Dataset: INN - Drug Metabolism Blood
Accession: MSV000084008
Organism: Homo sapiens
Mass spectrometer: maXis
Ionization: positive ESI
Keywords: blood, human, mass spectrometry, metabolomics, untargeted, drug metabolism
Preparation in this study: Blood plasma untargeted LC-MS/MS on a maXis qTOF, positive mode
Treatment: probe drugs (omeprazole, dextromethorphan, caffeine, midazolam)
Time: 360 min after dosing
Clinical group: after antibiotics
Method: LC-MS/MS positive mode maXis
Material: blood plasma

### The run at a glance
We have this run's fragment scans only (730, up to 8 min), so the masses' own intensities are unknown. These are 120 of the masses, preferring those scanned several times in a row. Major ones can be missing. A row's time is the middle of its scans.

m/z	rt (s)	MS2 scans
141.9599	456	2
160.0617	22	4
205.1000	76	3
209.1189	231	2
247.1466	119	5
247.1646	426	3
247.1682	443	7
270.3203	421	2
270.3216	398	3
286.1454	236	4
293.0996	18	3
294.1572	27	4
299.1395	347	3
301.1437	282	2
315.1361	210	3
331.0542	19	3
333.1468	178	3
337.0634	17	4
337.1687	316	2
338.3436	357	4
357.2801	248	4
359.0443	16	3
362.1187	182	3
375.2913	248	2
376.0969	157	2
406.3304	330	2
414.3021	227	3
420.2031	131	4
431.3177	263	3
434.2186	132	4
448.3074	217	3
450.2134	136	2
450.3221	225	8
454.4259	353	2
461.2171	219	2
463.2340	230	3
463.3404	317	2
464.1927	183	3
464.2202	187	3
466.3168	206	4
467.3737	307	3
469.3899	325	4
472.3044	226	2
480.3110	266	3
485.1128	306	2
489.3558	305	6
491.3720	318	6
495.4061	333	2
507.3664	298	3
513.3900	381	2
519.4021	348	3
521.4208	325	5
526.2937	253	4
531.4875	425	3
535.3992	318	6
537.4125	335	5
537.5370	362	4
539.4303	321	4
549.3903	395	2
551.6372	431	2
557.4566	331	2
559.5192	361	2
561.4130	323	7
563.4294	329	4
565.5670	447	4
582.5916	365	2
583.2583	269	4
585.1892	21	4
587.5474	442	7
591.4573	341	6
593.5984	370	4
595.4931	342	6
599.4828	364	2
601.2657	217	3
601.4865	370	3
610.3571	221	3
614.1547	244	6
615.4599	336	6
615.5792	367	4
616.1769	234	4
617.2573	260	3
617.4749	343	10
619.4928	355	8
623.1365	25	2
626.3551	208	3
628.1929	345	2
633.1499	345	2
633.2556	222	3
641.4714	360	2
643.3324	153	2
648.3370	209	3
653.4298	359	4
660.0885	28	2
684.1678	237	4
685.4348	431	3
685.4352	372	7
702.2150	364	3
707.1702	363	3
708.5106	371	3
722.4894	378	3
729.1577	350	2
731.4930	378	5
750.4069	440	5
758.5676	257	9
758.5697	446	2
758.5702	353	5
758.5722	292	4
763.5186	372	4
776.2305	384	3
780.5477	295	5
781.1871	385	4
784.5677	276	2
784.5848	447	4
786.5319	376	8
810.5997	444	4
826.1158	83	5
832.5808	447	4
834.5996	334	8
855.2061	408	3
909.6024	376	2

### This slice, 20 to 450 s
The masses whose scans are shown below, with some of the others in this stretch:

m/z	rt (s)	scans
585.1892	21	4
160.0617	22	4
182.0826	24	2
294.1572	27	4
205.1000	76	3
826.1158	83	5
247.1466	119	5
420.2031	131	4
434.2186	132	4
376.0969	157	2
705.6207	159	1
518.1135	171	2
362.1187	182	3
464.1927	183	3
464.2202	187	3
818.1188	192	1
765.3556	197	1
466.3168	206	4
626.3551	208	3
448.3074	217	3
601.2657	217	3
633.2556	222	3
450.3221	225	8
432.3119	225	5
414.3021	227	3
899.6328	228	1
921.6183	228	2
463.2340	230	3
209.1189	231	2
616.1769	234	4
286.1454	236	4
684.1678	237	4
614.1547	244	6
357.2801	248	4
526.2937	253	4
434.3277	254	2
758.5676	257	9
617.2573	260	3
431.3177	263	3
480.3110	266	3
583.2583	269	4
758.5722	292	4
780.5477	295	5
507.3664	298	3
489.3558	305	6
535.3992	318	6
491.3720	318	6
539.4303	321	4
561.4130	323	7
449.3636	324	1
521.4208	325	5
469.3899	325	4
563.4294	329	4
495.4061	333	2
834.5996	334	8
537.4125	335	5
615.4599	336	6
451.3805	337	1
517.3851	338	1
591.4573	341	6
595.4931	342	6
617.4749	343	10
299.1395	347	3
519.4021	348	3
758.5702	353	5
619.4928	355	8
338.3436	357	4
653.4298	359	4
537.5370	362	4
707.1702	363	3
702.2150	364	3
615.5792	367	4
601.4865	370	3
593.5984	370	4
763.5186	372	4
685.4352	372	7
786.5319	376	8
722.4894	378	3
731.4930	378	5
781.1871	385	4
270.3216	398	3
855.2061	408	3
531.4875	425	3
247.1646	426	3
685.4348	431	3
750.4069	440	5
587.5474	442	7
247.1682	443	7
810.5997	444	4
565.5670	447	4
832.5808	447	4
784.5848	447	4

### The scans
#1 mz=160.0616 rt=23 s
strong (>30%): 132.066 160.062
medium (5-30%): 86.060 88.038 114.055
The ion is C6H10NO4+. May be an in-source fragment. Estimated probability 0.96.
Fragment ions:
  86.060 C4H8NO+ (loss of C2H2O3)
  88.038 C3H6NO2+ (loss of C3H4O2)
  114.055 C5H8NO2+ (loss of CH2O2)
  132.066 C5H10NO3+ (loss of CO)
  160.062 C6H10NO4+ precursor

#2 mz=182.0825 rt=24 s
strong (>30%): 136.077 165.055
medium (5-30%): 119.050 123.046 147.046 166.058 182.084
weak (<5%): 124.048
Tyrosine, C9H11NO3, [M+H]+, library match (level 2). SMILES NC(Cc1ccc(O)cc1)C(=O)O.
Fragment ions:
  119.050 C8H7O+ (loss of CH5NO2)
  123.046 C7H7O2+ (loss of C2H5NO)
  136.077 C8H10NO+ (loss of CH2O2)
  147.046 C9H7O2+ (loss of H2O + NH3)
  165.055 C9H9O3+ (loss of NH3)

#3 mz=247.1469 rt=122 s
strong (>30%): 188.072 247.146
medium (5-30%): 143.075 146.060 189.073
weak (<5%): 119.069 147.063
The ion is C14H19N2O2+. Estimated probability 0.99.
Fragment ions:
  146.060 C9H8NO+
  188.072 C11H10NO2+ (loss of C3H9N)
  247.146 C14H19N2O2+ precursor

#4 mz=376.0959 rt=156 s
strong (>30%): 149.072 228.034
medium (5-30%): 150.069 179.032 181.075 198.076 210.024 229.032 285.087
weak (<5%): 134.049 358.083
Level 2: C17H17N3O5S | [M+H]+ | COc1ccc2[nH]c(S(=O)Cc3ncc(C(=O)O)c(OC)c3C)nc2c1.
Fragment ions:
  149.072 C8H9N2O+ (*c1nc2cc(OC)ccc2[nH]1)
  181.075 C12H9N2+
  198.076 C9H12NO4+
  228.034 C9H10NO4S+ (*S(=O)Cc1ncc(C(=O)O)c(OC)c1C)
  229.032 C13H9O2S+
  358.083 C17H16N3O4S+ (loss of H2O)

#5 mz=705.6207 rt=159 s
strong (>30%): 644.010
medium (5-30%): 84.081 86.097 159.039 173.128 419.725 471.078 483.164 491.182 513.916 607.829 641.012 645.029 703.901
By mass alone: 86.097 C5H12N+, 84.081 C5H10N+. No confident formula. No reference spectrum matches.

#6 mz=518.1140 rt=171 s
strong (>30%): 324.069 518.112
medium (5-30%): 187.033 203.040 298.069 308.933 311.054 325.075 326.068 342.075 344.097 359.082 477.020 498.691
Ion C24H22ClFN3O7+, likely [M+H]+ of C24H21ClFN3O7; structure open. Estimated probability 0.91. Likely class: Benzodiazepines.
Possible structures for C24H21ClFN3O7 [M+H]+ (probability):
  1-hydroxymidazolam beta-glucuronide, O=C(O)C1OC(OCc2ncc3n2-c2ccc(Cl)cc2C(c2ccccc2F)=NC3)C(O)C(O)C1O, p=38%
  4-hydroxymidazolam beta-glucuronide, Cc1ncc2n1-c1ccc(Cl)cc1C(c1ccccc1F)=NC2OC1OC(C(=O)O)C(O)C(O)C1O, p=18%
  O=C(O)C1OC(OCc2cnc3n2-c2ccc(Cl)cc2C(c2ccccc2F)=NC3)C(O)C(O)C1O, p=9%
  other, p=35%
Fragment ions:
  203.040 C8H9ClFN2O+
  518.112 C24H22ClFN3O7+ precursor

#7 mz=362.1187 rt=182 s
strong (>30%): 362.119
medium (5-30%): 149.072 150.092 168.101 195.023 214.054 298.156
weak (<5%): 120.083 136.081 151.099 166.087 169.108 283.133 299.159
Best structure, with high confidence: Omeprazole sulfone, COc1ccc2nc(S(=O)(=O)Cc3ncc(C)c(OC)c3C)[nH]c2c1 (C17H19N3O4S, [M+H]+). Estimated probability 0.93. Likely class: Benzimidazoles.
Possible structures for C17H19N3O4S [M+H]+ (probability):
  Omeprazole sulfone, COc1ccc2nc(S(=O)(=O)Cc3ncc(C)c(OC)c3C)[nH]c2c1, p=93%
  other, p=7%
Fragment ions:
  120.083 C5H14NS+
  136.081 C5H14NOS+
  149.072 C8H9N2O+ (*c1nc2ccc(OC)cc2[nH]1)
  150.092 C9H12NO+ (*Cc1ncc(C)c(OC)c1C)
  166.087 C9H12NO2+
  168.101 C9H14NO2+
  214.054 C9H12NO3S+ (*S(=O)(=O)Cc1ncc(C)c(OC)c1C)
  298.156 C17H20N3O2+ (loss of O2S)
  362.119 C17H20N3O4S+ precursor

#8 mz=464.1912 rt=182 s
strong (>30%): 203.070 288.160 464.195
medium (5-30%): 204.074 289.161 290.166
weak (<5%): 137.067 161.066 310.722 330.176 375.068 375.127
Ion C23H30NO9+, likely [M+H]+ of C23H29NO9; structure open. Estimated probability 0.92. Likely class: Organooxygen compounds.
Possible structures for C23H29NO9 [M+H]+ (probability):
  COc1cc(C=CC=CC(=O)N2CCCCC2)ccc1OC1OC(C(=O)O)C(O)C(O)C1O (in silico), p=20%
  other, p=80%
Fragment ions:
  203.070 C12H11O3+
  288.160 C17H22NO3+
  464.195 C23H30NO9+ precursor

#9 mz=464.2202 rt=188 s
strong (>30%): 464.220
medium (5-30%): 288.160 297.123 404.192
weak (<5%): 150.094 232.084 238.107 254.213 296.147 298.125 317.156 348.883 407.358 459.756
Formula only (level 4): C24H26FN7O2, [M+H]+.
Fragment ions:
  150.094 C6H13FNO2+
  297.123 C15H14FN6+
  404.192 C23H23FN5O+ (loss of CH4N2O)
  464.220 C24H27FN7O2+ precursor

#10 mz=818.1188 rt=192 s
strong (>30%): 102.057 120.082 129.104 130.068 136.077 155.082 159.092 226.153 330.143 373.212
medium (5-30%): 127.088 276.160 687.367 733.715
By mass alone: 127.088 C6H11N2O+, 102.057 C4H8NO2+. No confident formula. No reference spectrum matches.

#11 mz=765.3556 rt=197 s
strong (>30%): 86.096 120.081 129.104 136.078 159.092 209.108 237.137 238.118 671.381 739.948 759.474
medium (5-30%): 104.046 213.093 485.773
By mass alone: 129.104 C6H13N2O+, 86.096 C5H12N+. No confident formula. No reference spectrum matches.

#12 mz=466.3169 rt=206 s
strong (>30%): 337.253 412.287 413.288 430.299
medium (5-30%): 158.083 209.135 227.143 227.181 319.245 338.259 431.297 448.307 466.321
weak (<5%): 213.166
C26H43NO6, seen as [M+H]+. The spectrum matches glycocholic acid, CC(CCC(=O)NCC(=O)O)C1CCC2C3C(O)CC4CC(O)CCC4(C)C3CC(O)C12C (MSI level 2).
Fragment ions:
  213.166 C16H21+
  227.143 C16H19O+
  227.181 C17H23+
  337.253 C24H33O+
  412.287 C26H38NO3+ (loss of 3 H2O)
  430.299 C26H40NO4+ (loss of 2 H2O)
  448.307 C26H42NO5+ (loss of H2O)
  466.321 C26H44NO6+ precursor

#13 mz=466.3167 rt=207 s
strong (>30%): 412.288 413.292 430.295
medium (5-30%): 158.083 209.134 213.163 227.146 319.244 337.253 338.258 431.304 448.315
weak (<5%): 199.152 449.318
C26H43NO6, [M+H]+: glycocholic acid or an isomer (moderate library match). C(=O)(CCC(C)C1CCC2C3C(O)CC4CC(O)CCC4(C)C3CC(O)C12C)NCC(=O)O. (Lipids and lipid-like molecules / Steroids and steroid derivatives).
Fragment ions:
  158.083 C7H12NO3+
  209.134 C16H17+
  213.163 C16H21+
  337.253 C24H33O+
  412.288 C26H38NO3+ (loss of 3 H2O)
  430.295 C26H40NO4+ (loss of 2 H2O)

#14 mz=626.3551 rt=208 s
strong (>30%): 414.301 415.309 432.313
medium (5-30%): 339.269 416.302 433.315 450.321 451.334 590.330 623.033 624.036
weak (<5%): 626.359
Ion C32H52NO11+, likely [M+H]+ of C32H51NO11; structure open. Estimated probability 0.93. Likely class: Steroids and steroid derivatives.
Possible structures for C32H51NO11 [M+H]+ (probability):
  Glycochenodeoxycholic acid 3-glucuronide, CC(CCC(=O)NCC(=O)O)C1CCC2C3C(O)CC4CC(OC5OC(C(=O)O)C(O)C(O)C5O)CCC4(C)C3CCC12C, p=23%
  CC(CCC(=O)NCC(=O)O)C1CCC2C3CCC4CC(OC5OC(C(=O)O)C(O)C(O)C5O)CCC4(C)C3CC(O)C12C (in silico), p=8%
  other, p=69%
Fragment ions:
  339.269 C24H35O+
  414.301 C26H40NO3+
  416.302 C22H42NO6+
  432.313 C26H42NO4+
  450.321 C26H44NO5+
  590.330 C32H48NO9+ (loss of 2 H2O)
  626.359 C32H52NO11+ precursor

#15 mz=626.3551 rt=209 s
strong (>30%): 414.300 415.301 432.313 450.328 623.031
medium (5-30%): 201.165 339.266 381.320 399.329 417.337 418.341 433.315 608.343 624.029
Ion C32H52NO11+, likely [M+H]+ of C32H51NO11; structure open. Estimated probability 0.91. Likely class: Steroids and steroid derivatives.
Possible structures for C32H51NO11 [M+H]+ (probability):
  Glycochenodeoxycholic acid 3-glucuronide, CC(CCC(=O)NCC(=O)O)C1CCC2C3C(O)CC4CC(OC5OC(C(=O)O)C(O)C(O)C5O)CCC4(C)C3CCC12C, p=23%
  CC(CCC(=O)NCC(=O)O)C1CCC2C3CCC4CC(OC5OC(C(=O)O)C(O)C(O)C5O)CCC4(C)C3CC(O)C12C (in silico), p=8%
  other, p=69%
Fragment ions:
  201.165 C15H21+
  339.266 C24H35O+
  399.329 C27H43O2+
  414.300 C26H40NO3+
  417.337 C27H45O3+
  432.313 C26H42NO4+
  608.343 C32H50NO10+ (loss of H2O)

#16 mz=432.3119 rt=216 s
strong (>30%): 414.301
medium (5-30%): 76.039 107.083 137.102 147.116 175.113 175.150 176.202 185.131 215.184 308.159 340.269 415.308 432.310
The ion is C26H42NO4+. Estimated probability 0.99.
Fragment ions:
  76.039 C2H6NO2+
  147.116 C11H15+
  175.113 C12H15O+
  175.150 C13H19+
  185.131 C14H17+
  414.301 C26H40NO3+ (loss of H2O)
  432.310 C26H42NO4+ precursor

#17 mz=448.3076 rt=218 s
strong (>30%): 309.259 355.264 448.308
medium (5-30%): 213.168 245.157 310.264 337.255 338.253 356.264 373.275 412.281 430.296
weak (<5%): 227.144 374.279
Ion C26H42NO5+, likely [M+H]+ of C26H41NO5; structure open. Estimated probability 0.92. Likely class: Steroids and steroid derivatives.
Possible structures for C26H41NO5 [M+H]+ (probability):
  CC(CCC(=O)NCC(=O)O)C1CCC2C3CCC4CC(O)CCC4(C)C3CC(=O)C12C (in silico), p=15%
  7-oxo-glycolithocholate, CC(CCC(=O)NCC(=O)O)C1CCC2C3C(=O)CC4CC(O)CCC4(C)C3CCC12C, p=3%
  other, p=82%
Fragment ions:
  227.144 C16H19O+
  309.259 C23H33+
  337.255 C24H33O+
  355.264 C24H35O2+ (loss of C2H7NO3)
  373.275 C24H37O3+ (loss of C2H5NO2)
  412.281 C26H38NO3+ (loss of 2 H2O)
  430.296 C26H40NO4+ (loss of H2O)
  448.308 C26H42NO5+ precursor

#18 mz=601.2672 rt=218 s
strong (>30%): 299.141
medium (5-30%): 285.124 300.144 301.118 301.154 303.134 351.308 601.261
Ion C33H37N4O7+, likely [M+H]+ of C33H36N4O7; structure open. Estimated probability 0.91. Likely class: Tetrapyrroles and derivatives.
Fragment ions:
  285.124 C16H17N2O3+
  303.134 C16H19N2O4+
  601.261 C33H37N4O7+ precursor

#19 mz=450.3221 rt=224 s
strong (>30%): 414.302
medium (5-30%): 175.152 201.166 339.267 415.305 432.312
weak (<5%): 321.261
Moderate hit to Glycoursodeoxycholic acid, OC(=O)CN=C(O)CCC(C)C1CCC2C3C(O)CC4CC(O)CCC4(C)C3CCC12C; C26H43NO5 as [M+H]+. The formula is firmer than the structure. The isomer Glycohyodeoxycholic acid (CC(CCC(=O)NCC(=O)O)C1CCC2C3CC(O)C4CC(O)CCC4(C)C3CCC12C) fits about as well.
Fragment ions:
  339.267 C24H35O+
  414.302 C26H40NO3+ (loss of 2 H2O)
  432.312 C26H42NO4+ (loss of H2O)

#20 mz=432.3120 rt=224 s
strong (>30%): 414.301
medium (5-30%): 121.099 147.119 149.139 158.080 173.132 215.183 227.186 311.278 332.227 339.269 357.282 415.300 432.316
Appears at about the same time as scan 19, and together they fit one molecule, C26H43NO5, as [M+H]+ there and [M+H-H2O]+ here. That would make the ion C26H42NO4+.
Fragment ions:
  121.099 C9H13+
  147.119 C11H15+
  158.080 C7H12NO3+
  173.132 C13H17+
  339.269 C24H35O+ (loss of C2H7NO3)
  357.282 C24H37O2+ (loss of C2H5NO2)
  414.301 C26H40NO3+ (loss of H2O)

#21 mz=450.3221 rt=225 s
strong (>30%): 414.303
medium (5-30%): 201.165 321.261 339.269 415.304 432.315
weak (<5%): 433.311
Putatively Glycoursodeoxycholic acid (C26H43NO5, [M+H]+): C12(C)CCC3C(C(O)CC4CC(O)CCC43C)C1CCC2C(C)CCC(O)=NCC(=O)O The spectrum does not separate it from Glycohyodeoxycholic acid (CC(CCC(=O)NCC(=O)O)C1CCC2C3CC(O)C4CC(O)CCC4(C)C3CCC12C).
Fragment ions:
  201.165 C15H21+
  339.269 C24H35O+
  414.303 C26H40NO3+ (loss of 2 H2O)
  432.315 C26H42NO4+ (loss of H2O)

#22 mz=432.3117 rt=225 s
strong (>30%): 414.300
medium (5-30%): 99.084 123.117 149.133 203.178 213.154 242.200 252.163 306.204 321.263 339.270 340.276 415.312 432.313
Elutes with scan 21, and the two masses fit one molecule, C26H43NO5, as [M+H]+ there and [M+H-H2O]+ here. The ion is then C26H42NO4+.
Fragment ions:
  123.117 C9H15+
  149.133 C11H17+
  203.178 C15H23+
  306.204 C18H28NO3+
  339.270 C24H35O+ (loss of C2H7NO3)
  414.300 C26H40NO3+ (loss of H2O)
  432.313 C26H42NO4+ precursor

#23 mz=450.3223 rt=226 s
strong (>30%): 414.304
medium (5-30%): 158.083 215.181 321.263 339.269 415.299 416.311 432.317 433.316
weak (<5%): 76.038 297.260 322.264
Level 3: C26H43NO5 | [M+H]+ | Glycoursodeoxycholic acid or isomer | C(=O)(O)CN=C(O)CCC(C)C1CCC2C3C(O)CC4CC(O)CCC4(C)C3CCC12C Alternative with the same formula: Glycohyodeoxycholic acid (CC(CCC(=O)NCC(=O)O)C1CCC2C3CC(O)C4CC(O)CCC4(C)C3CCC12C). Class: Steroids and steroid derivatives.
Fragment ions:
  76.038 C2H6NO2+
  215.181 C16H23+
  321.263 C17H37O5+
  339.269 C24H35O+
  414.304 C26H40NO3+ (loss of 2 H2O)

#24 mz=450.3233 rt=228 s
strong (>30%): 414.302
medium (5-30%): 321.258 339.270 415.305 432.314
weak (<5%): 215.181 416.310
Putatively Glycoursodeoxycholic acid (C26H43NO5, [M+H]+): CC(CCC(O)=NCC(=O)O)C1CCC2C3C(O)CC4CC(O)CCC4(C)C3CCC12C The spectrum does not separate it from Glycohyodeoxycholic acid (CC(CCC(=O)NCC(=O)O)C1CCC2C3CC(O)C4CC(O)CCC4(C)C3CCC12C).
Fragment ions:
  215.181 C16H23+
  321.258 C24H33+
  339.270 C24H35O+
  414.302 C26H40NO3+ (loss of 2 H2O)
  432.314 C26H42NO4+ (loss of H2O)

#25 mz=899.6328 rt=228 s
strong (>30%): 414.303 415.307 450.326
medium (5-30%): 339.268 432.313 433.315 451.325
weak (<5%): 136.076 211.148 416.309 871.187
Appears at about the same time as scan 21, and together they fit one molecule, C26H43NO5, as [M+H]+ there and [2M+H]+ here. The ion is then C52H87N2O10+.
Fragment ions:
  136.076 C8H10NO+
  211.148 C16H19+
  432.313 C26H42NO4+
  450.326 C26H44NO5+

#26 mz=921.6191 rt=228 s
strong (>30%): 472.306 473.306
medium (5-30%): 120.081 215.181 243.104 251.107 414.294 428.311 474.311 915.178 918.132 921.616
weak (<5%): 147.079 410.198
Comes out with scan 21, and the two masses fit one molecule, C26H43NO5, as [M+H]+ there and [2M+Na]+ here. The ion is then C52H86N2NaO10+.
Fragment ions:
  120.081 C8H10N+
  215.181 C16H23+
  251.107 C17H15O2+
  921.616 C52H86N2NaO10+ precursor

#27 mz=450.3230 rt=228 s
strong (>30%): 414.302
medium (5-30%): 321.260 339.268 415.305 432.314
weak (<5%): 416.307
Glycoursodeoxycholic acid, C26H43NO5, [M+H]+, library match (level 2). SMILES C12CCC3(C)C(C(C)CCC(O)=NCC(=O)O)CCC3C1C(O)CC1CC(O)CCC12C Ambiguous: glycodeoxycholic acid (CC(CCC(=O)NCC(=O)O)C1CCC2C3CCC4CC(O)CCC4(C)C3CC(O)C12C) fits too. Compound class: Steroids and steroid derivatives.
Fragment ions:
  339.268 C24H35O+
  414.302 C26H40NO3+ (loss of 2 H2O)
  432.314 C26H42NO4+ (loss of H2O)

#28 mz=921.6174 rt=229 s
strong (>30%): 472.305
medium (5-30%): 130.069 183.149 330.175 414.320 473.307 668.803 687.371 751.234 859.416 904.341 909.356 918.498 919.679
Comes out with scan 21, and together they fit one molecule, C26H43NO5, as [M+H]+ there and [2M+Na]+ here. The ion is then C52H86N2NaO10+.
Fragment ions:
  183.149 C10H19N2O+
  330.175 C12H28NO9+

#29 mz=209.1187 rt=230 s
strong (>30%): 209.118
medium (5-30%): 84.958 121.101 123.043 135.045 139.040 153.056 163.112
The ion is C12H17O3+. Estimated probability 0.99.
Fragment ions:
  121.101 C9H13+ (loss of C3H4O3)
  123.043 C7H7O2+ (loss of C5H10O)
  135.045 C8H7O2+ (loss of C4H10O)
  139.040 C7H7O3+ (loss of C5H10)
  153.056 C8H9O3+ (loss of C4H8)
  163.112 C11H15O+ (loss of CH2O2)
  209.118 C12H17O3+ precursor

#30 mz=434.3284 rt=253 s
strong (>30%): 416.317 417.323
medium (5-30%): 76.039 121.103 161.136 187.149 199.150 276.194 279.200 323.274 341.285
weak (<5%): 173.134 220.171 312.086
Tentative: Glycolithocholic acid (C26H43NO4, [M+H]+), C1CC2C3CCC4CC(O)CCC4(C)C3CCC2(C)C1C(C)CCC(=O)NCC(=O)O, or a close isomer. Class: Lipids and lipid-like molecules > Steroids and steroid derivatives.
Fragment ions:
  76.039 C2H6NO2+
  323.274 C24H35+
  341.285 C24H37O+ (loss of C2H7NO3)
  416.317 C26H42NO3+ (loss of H2O)

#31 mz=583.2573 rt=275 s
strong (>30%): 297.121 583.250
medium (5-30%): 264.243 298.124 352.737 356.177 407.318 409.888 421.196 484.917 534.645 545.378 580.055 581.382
Candidate ion formulas, none certain: C32H39O10+ 0.12. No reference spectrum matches.

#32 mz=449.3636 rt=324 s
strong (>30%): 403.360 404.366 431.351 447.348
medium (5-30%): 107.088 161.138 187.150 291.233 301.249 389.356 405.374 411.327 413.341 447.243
The ion is C28H49O4+. Estimated probability 0.97.
Fragment ions:
  187.150 C14H19+
  291.233 C19H31O2+
  301.249 C21H33O+
  403.360 C27H47O2+ (loss of CH2O2)
  405.374 C27H49O2+ (loss of CO2)
  413.341 C28H45O2+ (loss of 2 H2O)
  431.351 C28H47O3+ (loss of H2O)

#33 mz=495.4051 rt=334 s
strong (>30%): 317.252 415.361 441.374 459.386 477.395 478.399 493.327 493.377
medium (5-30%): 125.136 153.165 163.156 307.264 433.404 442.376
Best ion formula, uncertain: C30H55O5+. Estimated probability 0.81.
Fragment ions:
  153.165 C11H21+
  307.264 C20H35O2+
  415.361 C28H47O2+
  433.404 C29H53O2+ (loss of CH2O3)
  441.374 C30H49O2+ (loss of 3 H2O)
  459.386 C30H51O3+ (loss of 2 H2O)
  477.395 C30H53O4+ (loss of H2O)

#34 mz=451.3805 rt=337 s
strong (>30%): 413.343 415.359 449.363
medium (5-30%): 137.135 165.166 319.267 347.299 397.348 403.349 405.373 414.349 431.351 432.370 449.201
Best ion formula, uncertain: C28H51O4+. This scan alone may not settle the call.

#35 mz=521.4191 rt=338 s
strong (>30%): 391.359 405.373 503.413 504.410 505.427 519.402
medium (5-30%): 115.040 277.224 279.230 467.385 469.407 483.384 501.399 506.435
Mass differences fit H2O to 503.413, 3 H2O to 467.385. No confident formula. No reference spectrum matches.

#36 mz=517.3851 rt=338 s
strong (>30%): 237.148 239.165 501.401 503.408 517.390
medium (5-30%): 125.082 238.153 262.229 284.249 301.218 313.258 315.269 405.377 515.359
Best ion formula, uncertain: C30H54NaO5+. Another ion of the same compound would help confirm this.

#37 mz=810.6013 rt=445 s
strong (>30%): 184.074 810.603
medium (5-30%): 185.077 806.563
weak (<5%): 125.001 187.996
phosphatidylcholine; PC 38:4; C46H84NO8P; [M+H]+. Only the total of carbons and double bonds is known.
Fragment ions:
  125.001 C2H6O4P+
  187.996 C2H7NO7P+
  810.603 C46H85NO8P+ precursor

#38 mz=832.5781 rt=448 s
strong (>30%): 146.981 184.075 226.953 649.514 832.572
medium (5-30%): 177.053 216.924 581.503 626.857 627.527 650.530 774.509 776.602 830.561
Comes out with scan 37, and together they fit one molecule, C46H84NO8P, as [M+H]+ there and [M+Na]+ here. That would make the ion C46H84NNaO8P+.
Fragment ions:
  146.981 C2H5NaO4P+
  774.509 C42H74NNaO8P+ (loss of C4H10)

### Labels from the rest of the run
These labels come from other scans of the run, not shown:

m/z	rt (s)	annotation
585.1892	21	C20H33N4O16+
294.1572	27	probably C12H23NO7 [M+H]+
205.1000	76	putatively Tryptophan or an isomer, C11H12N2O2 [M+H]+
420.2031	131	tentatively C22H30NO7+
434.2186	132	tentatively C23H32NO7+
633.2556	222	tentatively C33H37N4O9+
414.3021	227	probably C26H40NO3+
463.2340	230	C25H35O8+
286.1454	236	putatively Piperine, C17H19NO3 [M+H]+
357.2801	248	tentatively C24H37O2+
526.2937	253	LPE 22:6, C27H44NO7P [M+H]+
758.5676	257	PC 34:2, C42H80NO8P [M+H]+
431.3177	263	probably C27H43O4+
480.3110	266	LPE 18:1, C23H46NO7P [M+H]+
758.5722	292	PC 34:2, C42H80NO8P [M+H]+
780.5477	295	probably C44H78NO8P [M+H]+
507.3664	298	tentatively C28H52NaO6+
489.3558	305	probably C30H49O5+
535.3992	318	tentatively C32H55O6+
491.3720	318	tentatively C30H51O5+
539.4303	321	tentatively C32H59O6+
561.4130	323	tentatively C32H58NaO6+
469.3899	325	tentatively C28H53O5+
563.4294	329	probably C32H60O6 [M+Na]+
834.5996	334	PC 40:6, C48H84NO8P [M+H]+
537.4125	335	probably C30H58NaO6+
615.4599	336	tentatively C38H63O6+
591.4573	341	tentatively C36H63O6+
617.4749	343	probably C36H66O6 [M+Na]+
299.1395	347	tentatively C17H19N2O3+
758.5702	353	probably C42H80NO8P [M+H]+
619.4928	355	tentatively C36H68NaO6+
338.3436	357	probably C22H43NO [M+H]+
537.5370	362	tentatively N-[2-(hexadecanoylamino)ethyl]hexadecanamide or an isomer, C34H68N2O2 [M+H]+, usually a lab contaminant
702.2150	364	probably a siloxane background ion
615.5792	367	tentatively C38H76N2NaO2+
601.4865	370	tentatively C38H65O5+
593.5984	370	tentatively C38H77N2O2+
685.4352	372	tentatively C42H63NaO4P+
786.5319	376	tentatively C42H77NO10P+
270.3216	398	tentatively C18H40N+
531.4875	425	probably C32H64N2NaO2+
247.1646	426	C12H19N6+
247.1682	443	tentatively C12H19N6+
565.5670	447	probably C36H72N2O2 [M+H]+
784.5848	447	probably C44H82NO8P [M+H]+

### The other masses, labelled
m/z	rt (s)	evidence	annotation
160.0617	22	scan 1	C6H10NO4+
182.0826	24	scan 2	putatively Tyrosine, C9H11NO3 [M+H]+
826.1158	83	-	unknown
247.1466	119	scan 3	C14H19N2O2+
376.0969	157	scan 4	putatively COc1ccc2[nH]c(S(=O)Cc3ncc(C(=O)O)c(OC)c3C)nc2c1, C17H17N3O5S [M+H]+
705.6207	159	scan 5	unknown
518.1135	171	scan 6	probably C24H21ClFN3O7 [M+H]+
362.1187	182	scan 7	Omeprazole sulfone, C17H19N3O4S [M+H]+
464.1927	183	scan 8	probably C23H29NO9 [M+H]+
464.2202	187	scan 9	probably C24H26FN7O2 [M+H]+
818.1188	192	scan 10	unknown
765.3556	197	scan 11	unknown
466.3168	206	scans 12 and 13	putatively glycocholic acid, C26H43NO6 [M+H]+
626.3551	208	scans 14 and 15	probably C32H51NO11 [M+H]+
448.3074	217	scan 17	probably C26H41NO5 [M+H]+
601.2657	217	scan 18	probably C33H36N4O7 [M+H]+
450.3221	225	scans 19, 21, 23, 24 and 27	putatively Glycoursodeoxycholic acid or an isomer, C26H43NO5 [M+H]+
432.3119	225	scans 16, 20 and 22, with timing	probably [M+H-H2O]+ of the molecule that gives 450.3221 (putatively Glycoursodeoxycholic acid or an isomer)
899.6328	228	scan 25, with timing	probably [2M+H]+ of the molecule that gives 450.3221 (putatively Glycoursodeoxycholic acid or an isomer)
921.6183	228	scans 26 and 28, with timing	probably [2M+Na]+ of the molecule that gives 450.3221 (putatively Glycoursodeoxycholic acid or an isomer)
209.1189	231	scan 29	C12H17O3+
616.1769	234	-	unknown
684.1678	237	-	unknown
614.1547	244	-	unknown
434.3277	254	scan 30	tentatively Glycolithocholic acid or an isomer, C26H43NO4 [M+H]+
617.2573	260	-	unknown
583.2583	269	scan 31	unknown
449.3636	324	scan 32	C28H49O4+
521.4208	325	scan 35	unknown
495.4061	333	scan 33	tentatively C30H55O5+
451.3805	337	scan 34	tentatively C28H51O4+
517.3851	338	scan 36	tentatively C30H54NaO5+
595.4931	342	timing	probably [M+H]+ of the molecule that gives 617.4749 (C36H66O6)
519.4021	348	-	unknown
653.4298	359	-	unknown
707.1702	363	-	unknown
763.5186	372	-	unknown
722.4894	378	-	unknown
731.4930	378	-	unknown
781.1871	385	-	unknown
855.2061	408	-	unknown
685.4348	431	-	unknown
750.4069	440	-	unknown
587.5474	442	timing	probably [M+Na]+ of the molecule that gives 565.5670 (C36H72N2O2)
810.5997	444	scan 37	PC 38:4, C46H84NO8P [M+H]+
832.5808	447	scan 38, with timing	probably [M+Na]+ of the molecule that gives 810.5997 (PC 38:4)

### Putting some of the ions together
- At 225 s, 4 masses probably come from one molecule, putatively Glycoursodeoxycholic acid or an isomer (C26H43NO5): 450.3221 [M+H]+, 432.3119 [M+H-H2O]+, 899.6328 [2M+H]+ and 921.6183 [2M+Na]+.
- At 343 s, 2 masses probably come from one molecule, C36H66O6: 617.4749 [M+Na]+ and 595.4931 [M+H]+.
- At 444 s, 2 masses probably come from one molecule, PC 38:4 (C46H84NO8P): 810.5997 [M+H]+ and 832.5808 [M+Na]+.
- At 447 s, 2 masses probably come from one molecule, C36H72N2O2: 565.5670 [M+H]+ and 587.5474 [M+Na]+.